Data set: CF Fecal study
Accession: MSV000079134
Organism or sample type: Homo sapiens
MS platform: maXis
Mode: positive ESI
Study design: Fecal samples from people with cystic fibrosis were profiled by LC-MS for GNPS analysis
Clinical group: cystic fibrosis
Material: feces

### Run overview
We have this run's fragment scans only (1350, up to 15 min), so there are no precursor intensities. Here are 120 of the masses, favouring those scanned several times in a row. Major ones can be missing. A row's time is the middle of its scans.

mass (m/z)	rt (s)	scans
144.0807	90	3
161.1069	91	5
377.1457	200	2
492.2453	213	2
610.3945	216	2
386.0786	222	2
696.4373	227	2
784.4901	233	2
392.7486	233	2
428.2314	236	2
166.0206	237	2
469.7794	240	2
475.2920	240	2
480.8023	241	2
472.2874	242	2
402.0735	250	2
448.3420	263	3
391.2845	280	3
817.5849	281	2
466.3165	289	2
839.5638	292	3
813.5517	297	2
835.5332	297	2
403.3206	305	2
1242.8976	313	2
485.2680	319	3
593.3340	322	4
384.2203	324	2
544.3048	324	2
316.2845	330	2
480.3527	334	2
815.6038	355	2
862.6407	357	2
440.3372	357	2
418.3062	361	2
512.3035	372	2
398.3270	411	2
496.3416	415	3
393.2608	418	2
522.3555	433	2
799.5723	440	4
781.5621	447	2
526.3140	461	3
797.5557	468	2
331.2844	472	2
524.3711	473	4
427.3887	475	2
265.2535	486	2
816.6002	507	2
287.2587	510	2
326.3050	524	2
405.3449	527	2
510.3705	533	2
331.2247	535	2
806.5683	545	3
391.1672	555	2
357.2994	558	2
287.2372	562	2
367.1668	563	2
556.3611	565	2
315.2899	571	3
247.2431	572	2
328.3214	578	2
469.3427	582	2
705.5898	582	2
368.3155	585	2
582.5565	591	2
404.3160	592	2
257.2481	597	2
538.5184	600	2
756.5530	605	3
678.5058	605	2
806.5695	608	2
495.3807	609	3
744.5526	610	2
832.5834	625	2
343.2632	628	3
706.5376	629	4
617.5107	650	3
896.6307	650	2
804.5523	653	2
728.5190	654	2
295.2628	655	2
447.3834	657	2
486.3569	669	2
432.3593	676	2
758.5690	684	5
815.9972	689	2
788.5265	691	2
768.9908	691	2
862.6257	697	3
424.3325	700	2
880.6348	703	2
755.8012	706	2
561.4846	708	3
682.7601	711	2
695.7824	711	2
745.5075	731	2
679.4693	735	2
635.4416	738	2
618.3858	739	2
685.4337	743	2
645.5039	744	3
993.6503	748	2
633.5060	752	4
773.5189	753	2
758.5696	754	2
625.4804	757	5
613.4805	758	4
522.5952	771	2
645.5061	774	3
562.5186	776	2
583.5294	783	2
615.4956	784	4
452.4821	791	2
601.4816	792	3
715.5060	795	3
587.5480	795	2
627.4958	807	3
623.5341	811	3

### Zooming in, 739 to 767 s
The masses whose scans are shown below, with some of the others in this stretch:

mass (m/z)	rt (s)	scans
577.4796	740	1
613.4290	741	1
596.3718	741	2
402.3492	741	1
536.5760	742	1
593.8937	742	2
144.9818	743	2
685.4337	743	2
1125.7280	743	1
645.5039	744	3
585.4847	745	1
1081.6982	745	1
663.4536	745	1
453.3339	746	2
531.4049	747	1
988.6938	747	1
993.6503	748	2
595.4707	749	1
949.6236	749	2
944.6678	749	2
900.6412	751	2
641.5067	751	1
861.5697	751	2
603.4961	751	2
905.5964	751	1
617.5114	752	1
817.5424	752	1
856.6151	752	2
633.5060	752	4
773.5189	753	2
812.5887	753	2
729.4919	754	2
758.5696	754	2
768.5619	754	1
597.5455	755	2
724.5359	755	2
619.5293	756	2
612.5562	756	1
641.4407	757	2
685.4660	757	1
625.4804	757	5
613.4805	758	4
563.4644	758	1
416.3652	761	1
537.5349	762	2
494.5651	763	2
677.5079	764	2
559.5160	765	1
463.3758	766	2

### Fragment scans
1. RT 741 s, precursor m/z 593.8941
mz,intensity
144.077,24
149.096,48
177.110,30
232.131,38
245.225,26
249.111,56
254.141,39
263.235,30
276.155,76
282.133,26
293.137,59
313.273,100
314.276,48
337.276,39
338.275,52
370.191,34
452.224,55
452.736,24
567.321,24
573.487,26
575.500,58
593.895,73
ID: Formula: undetermined. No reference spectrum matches.

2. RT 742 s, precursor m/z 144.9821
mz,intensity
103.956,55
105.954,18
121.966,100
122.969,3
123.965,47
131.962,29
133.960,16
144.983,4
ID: Likely inorganic or metal-containing ion. Estimated probability 0.80.

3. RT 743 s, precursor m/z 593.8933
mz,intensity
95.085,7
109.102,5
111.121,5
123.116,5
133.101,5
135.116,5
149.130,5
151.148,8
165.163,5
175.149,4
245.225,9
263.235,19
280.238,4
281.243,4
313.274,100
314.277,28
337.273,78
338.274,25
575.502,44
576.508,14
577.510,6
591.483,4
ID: Small ions: 151.148 C11H19+, 135.116 C10H15+, 133.101 C10H13+, 95.085 C7H11+. Formula: undetermined. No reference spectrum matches.

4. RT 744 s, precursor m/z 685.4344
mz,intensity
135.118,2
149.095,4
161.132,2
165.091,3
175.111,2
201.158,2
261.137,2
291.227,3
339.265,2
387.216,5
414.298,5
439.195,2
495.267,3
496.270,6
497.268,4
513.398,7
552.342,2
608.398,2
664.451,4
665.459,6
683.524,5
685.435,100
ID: Composition C42H63NaO4P+; not identified further. This ion alone may not settle the call.

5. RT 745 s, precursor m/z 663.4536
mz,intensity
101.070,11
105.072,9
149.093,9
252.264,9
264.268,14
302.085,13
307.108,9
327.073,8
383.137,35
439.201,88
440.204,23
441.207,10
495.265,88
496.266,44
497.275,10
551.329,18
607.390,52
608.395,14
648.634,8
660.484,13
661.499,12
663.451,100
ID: [M+H]+ of C42H63O4P, probably Tris(2,4-di-tert-butylphenyl)phosphate, CC(C)(C)c1ccc(OP(=O)(Oc2ccc(C(C)(C)C)cc2C(C)(C)C)Oc2ccc(C(C)(C)C)cc2C(C)(C)C)c(C(C)(C)C)c1. Estimated probability 0.80. Likely class: Organic phosphoric acids and derivatives.
Candidates for C42H63O4P [M+H]+, with the chance of each:
80% Tris(2,4-di-tert-butylphenyl)phosphate, CC(C)(C)c1ccc(OP(=O)(Oc2ccc(C(C)(C)C)cc2C(C)(C)C)Oc2ccc(C(C)(C)C)cc2C(C)(C)C)c(C(C)(C)C)c1
20% other
Peak formulas, by exact mass:
663.451: precursor
607.390: C38H56O4P+
551.329: C34H48O4P+
495.265: C30H40O4P+
439.201: C26H32O4P+
307.108: C16H20O4P+

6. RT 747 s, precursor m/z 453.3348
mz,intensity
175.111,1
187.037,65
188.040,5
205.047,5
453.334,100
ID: Tentative composition C28H46NaO3+. Estimated probability 0.58.
Candidates for C28H46O3 [M+Na]+, with the chance of each:
11% Cc1c(O)cc2c(c1C=O)OC(C)(CCCC(C)CCCC(C)CCCC(C)C)CC2
10% Cc1cc(O)c(C=O)c2c1OC(C)(CCCC(C)CCCC(C)CCCC(C)C)CC2
6% CC(=O)c1c(O)ccc2c1OC(C)(CCCC(C)CCCC(C)CCCC(C)C)CC2
4% CC(=O)c1cc2c(cc1O)OC(C)(CCCC(C)CCCC(C)CCCC(C)C)CC2
69% other
Peak formulas, by exact mass:
453.334: precursor
187.037: C9H8NaO3+

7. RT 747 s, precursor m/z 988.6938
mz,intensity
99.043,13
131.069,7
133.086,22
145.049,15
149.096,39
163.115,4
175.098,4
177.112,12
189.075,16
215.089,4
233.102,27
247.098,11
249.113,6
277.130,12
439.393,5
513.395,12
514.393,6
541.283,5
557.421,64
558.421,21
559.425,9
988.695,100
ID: Small ions: 149.096 C10H13O+, 133.086 C6H13O3+. Often a marker: 133.086 (polyethylene glycol unit); isomers are possible. Formula: undetermined. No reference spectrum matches.

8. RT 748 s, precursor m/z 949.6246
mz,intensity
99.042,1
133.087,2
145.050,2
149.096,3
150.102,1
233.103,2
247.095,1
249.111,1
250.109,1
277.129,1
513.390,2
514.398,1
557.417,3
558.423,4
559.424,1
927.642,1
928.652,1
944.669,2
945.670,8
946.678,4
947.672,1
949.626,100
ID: Small ions: 133.087 C6H13O3+. Often a marker: 133.087 (polyethylene glycol unit); isomers are possible. Formula: undetermined. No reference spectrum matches.

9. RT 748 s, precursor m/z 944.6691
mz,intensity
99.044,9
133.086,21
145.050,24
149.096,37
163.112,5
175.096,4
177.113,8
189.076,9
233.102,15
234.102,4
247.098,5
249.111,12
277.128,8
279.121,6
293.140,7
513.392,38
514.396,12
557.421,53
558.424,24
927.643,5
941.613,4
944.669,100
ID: Small ions: 163.112 C11H15O+, 149.096 C10H13O+. Formula: undetermined. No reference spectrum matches.

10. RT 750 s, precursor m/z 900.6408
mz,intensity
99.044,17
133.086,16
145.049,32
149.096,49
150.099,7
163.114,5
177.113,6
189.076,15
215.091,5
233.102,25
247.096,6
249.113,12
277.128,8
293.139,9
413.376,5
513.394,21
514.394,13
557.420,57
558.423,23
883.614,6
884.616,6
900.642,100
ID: Precursor loses NH3 to 883.614. Small ions: 133.086 C6H13O3+, 99.044 C5H7O2+. Often a marker: 133.086 (polyethylene glycol unit); isomers are possible. Formula: undetermined. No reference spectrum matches.

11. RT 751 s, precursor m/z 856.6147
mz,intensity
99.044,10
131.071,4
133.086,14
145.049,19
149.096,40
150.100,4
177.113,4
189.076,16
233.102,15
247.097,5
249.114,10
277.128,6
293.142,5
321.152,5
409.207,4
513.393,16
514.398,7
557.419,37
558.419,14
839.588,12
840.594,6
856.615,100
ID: Precursor loses NH3 to 839.588. Small ions: 133.086 C6H13O3+, 99.044 C5H7O2+. Often a marker: 133.086 (polyethylene glycol unit); isomers are possible. Formula: undetermined. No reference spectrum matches.

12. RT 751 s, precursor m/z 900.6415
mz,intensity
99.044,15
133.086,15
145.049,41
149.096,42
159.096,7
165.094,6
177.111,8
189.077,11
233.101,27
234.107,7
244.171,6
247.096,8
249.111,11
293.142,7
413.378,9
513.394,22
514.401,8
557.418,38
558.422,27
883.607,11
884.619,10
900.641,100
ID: Small ions: 149.096 C10H13O+, 133.086 C6H13O3+, 99.044 C5H7O2+. Often a marker: 133.086 (polyethylene glycol unit); isomers are possible. Formula: undetermined. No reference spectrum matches.

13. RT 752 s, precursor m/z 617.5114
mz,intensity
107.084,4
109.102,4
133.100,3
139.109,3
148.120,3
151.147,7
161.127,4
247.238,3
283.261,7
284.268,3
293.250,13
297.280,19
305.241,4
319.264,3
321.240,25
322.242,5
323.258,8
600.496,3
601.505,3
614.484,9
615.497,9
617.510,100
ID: C37H70NaO5+; most likely C37H70O5 as [M+Na]+. No structure assigned. This ion alone may not settle the call. Estimated probability 0.79.
Peak formulas, by exact mass:
617.510: precursor
323.258: C20H35O3+
319.264: C21H35O2+
297.280: C19H37O2+
283.261: C18H35O2+
151.147: C11H19+
139.109: C7H16NaO+
133.100: C10H13+
109.102: C8H13+

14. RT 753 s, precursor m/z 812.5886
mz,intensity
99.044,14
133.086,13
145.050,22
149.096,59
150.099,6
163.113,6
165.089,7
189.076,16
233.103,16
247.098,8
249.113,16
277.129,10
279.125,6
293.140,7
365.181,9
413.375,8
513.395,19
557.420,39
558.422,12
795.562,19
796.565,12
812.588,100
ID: Precursor loses NH3 to 795.562. Small ions: 149.096 C10H13O+, 133.086 C6H13O3+, 99.044 C5H7O2+. Often a marker: 133.086 (polyethylene glycol unit); isomers are possible. Formula: undetermined. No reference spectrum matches.

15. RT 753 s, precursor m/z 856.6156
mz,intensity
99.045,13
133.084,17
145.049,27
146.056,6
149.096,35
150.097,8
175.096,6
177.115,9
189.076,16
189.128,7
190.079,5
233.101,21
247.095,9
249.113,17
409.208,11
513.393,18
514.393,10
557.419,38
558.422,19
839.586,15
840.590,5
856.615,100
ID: Precursor loses NH3 to 839.586. Small ions: 149.096 C10H13O+. Formula: undetermined. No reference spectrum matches.

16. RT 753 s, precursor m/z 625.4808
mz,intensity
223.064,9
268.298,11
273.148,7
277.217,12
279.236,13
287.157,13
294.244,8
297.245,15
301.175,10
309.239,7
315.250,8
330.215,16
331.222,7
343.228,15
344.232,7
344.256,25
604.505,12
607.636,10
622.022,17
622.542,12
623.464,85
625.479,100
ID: Tentative composition C38H66NaO5+.

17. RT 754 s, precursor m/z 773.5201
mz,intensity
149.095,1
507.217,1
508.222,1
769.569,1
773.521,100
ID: Tentative composition C45H73O10+.

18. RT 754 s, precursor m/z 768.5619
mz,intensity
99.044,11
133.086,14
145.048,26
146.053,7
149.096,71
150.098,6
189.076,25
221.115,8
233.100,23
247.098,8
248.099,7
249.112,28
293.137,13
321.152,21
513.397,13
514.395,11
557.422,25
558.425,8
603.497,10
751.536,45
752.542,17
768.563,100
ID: Precursor loses NH3 to 751.536. Small ions: 149.096 C10H13O+, 133.086 C6H13O3+, 99.044 C5H7O2+. Often a marker: 133.086 (polyethylene glycol unit); isomers are possible. Formula: undetermined. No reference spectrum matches.

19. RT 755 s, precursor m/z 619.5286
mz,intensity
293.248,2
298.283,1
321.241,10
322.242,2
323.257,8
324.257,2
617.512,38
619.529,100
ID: Tentative composition C37H72NaO5+.

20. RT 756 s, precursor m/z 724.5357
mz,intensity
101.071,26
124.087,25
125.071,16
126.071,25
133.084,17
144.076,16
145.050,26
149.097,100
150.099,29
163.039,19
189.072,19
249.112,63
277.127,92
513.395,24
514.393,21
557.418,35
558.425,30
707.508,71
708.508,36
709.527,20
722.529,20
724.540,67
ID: Precursor loses NH3 to 707.508. Small ions: 144.076 C5H10N3O2+, 124.087 C6H10N3+, 101.071 C4H9N2O+. Formula: undetermined. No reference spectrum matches.

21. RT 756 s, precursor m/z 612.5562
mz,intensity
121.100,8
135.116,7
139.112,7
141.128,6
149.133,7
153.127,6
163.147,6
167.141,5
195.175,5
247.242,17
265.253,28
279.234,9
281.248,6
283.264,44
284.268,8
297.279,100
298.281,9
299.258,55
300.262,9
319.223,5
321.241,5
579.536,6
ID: Comes out with scan 13, and together they fit one molecule, C37H70O5, as [M+Na]+ there and [M+NH4]+ here. The ion is then C37H74NO5+.
Peak formulas, by exact mass:
321.241: C20H33O3+
299.258: C18H35O3+
297.279: C19H37O2+
283.264: C18H35O2+
281.248: C18H33O2+
265.253: C18H33O+
247.242: C18H31+
195.175: C13H23O+
163.147: C12H19+
153.127: C10H17O+
149.133: C11H17+
141.128: C9H17O+
139.112: C9H15O+
135.116: C10H15+
121.100: C9H13+

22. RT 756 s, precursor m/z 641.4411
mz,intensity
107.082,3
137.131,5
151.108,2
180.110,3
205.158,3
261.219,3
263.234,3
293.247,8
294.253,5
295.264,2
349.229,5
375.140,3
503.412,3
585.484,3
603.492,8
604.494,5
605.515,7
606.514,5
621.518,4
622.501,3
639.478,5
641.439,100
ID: Formula: undetermined. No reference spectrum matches.

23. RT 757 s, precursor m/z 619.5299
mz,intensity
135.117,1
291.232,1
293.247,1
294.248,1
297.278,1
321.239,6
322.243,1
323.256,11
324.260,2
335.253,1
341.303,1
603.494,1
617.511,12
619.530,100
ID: Tentative composition C37H72NaO5+. Estimated probability 0.53.
Peak formulas, by exact mass:
619.530: precursor
603.494: C36H68NaO5+
341.303: C21H41O3+
335.253: C19H36NaO3+
321.239: C18H34NaO3+
297.278: C19H37O2+
293.247: C19H33O2+
291.232: C19H31O2+
135.117: C10H15+

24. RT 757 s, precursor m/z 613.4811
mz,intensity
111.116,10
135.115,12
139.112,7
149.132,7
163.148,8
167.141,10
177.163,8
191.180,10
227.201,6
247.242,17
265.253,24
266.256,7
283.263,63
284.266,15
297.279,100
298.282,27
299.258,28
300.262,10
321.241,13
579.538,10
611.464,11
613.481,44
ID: Small ions: 163.148 C12H19+, 149.132 C11H17+, 139.112 C9H15O+, 111.116 C8H15+. Formula: undetermined. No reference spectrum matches.

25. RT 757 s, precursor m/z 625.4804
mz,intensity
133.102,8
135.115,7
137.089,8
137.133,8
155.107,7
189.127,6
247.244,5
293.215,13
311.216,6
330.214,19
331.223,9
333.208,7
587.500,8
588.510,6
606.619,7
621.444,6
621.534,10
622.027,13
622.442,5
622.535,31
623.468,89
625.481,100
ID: Small ions: 137.133 C10H17+, 133.102 C10H13+. Formula: undetermined. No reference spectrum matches.

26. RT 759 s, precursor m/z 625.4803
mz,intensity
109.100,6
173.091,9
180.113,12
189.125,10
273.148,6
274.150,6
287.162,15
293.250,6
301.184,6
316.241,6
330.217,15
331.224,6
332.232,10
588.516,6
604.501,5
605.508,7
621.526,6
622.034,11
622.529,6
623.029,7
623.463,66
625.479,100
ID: Small ions: 173.091 C7H13N2O3+, 109.100 C8H13+. Formula: undetermined. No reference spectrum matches.

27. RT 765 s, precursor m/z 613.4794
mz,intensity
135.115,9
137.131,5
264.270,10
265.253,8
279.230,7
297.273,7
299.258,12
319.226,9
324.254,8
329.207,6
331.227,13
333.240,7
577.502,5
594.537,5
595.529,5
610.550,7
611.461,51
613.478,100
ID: Small ions: 137.131 C10H17+. Ranked ion formulas (unconfirmed): C34H65N2O7+, score 0.45. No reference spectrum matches.

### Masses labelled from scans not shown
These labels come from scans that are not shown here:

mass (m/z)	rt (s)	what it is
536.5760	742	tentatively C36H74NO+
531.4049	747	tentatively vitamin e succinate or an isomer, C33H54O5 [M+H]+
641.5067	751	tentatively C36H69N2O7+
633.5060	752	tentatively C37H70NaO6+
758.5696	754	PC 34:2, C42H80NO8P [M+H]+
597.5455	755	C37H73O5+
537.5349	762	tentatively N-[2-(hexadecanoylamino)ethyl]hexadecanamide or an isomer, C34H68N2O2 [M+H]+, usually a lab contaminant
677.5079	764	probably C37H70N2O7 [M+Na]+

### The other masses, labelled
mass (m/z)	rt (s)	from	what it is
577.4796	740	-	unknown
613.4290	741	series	likely an ethoxylated polymer, in a series 44.026 Da apart in neutral mass
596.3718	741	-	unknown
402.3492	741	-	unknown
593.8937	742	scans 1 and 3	unknown
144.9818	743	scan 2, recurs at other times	probably an inorganic or metal-containing ion (perhaps background, or a peak's tail)
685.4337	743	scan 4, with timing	probably [M+Na]+ of the molecule that gives 663.4536 (likely Tris(2,4-di-tert-butylphenyl)phosphate), usually a lab contaminant
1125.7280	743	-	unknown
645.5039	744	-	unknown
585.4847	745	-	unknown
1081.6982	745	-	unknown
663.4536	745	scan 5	likely Tris(2,4-di-tert-butylphenyl)phosphate, C42H63O4P [M+H]+, usually a lab contaminant
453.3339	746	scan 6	tentatively C28H46NaO3+
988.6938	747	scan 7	unknown
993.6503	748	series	likely an ethoxylated polymer, in a series 44.026 Da apart in neutral mass
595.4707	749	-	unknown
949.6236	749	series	likely an ethoxylated polymer, in a series 44.026 Da apart in neutral mass
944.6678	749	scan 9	unknown
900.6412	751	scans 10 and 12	unknown
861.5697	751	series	likely an ethoxylated polymer, in a series 44.026 Da apart in neutral mass
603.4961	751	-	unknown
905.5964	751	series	likely an ethoxylated polymer, in a series 44.026 Da apart in neutral mass
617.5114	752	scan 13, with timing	probably [M+Na]+ of the molecule that gives 612.5562 (C37H70O5)
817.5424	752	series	likely an ethoxylated polymer, in a series 44.026 Da apart in neutral mass
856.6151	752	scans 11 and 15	unknown
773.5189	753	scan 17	tentatively C45H73O10+, in a PEG-type series, so probably a contaminant
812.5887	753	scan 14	unknown
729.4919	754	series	likely an ethoxylated polymer, in a series 44.026 Da apart in neutral mass
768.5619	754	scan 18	unknown
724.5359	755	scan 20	unknown
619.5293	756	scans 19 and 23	tentatively C37H72NaO5+
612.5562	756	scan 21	probably C37H70O5 [M+NH4]+
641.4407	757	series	likely an ethoxylated polymer, in a series 44.026 Da apart in neutral mass
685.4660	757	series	likely an ethoxylated polymer, in a series 44.026 Da apart in neutral mass
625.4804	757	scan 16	tentatively C38H66NaO5+
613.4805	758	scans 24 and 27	unknown
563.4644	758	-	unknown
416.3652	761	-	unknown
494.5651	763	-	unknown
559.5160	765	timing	probably [M+Na]+ of the molecule that gives 537.5349 (tentatively N-[2-(hexadecanoylamino)ethyl]hexadecanamide or an isomer), usually a lab contaminant
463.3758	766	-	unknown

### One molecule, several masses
- At 745 s, 2 masses probably come from one molecule, likely Tris(2,4-di-tert-butylphenyl)phosphate (C42H63O4P), usually a lab contaminant: 663.4536 [M+H]+ and 685.4337 [M+Na]+.
- At 756 s, 2 masses probably come from one molecule, C37H70O5: 612.5562 [M+NH4]+ and 617.5114 [M+Na]+.
- At 762 s, 2 masses probably come from one molecule, tentatively N-[2-(hexadecanoylamino)ethyl]hexadecanamide or an isomer (C34H68N2O2), usually a lab contaminant: 537.5349 [M+H]+ and 559.5160 [M+Na]+.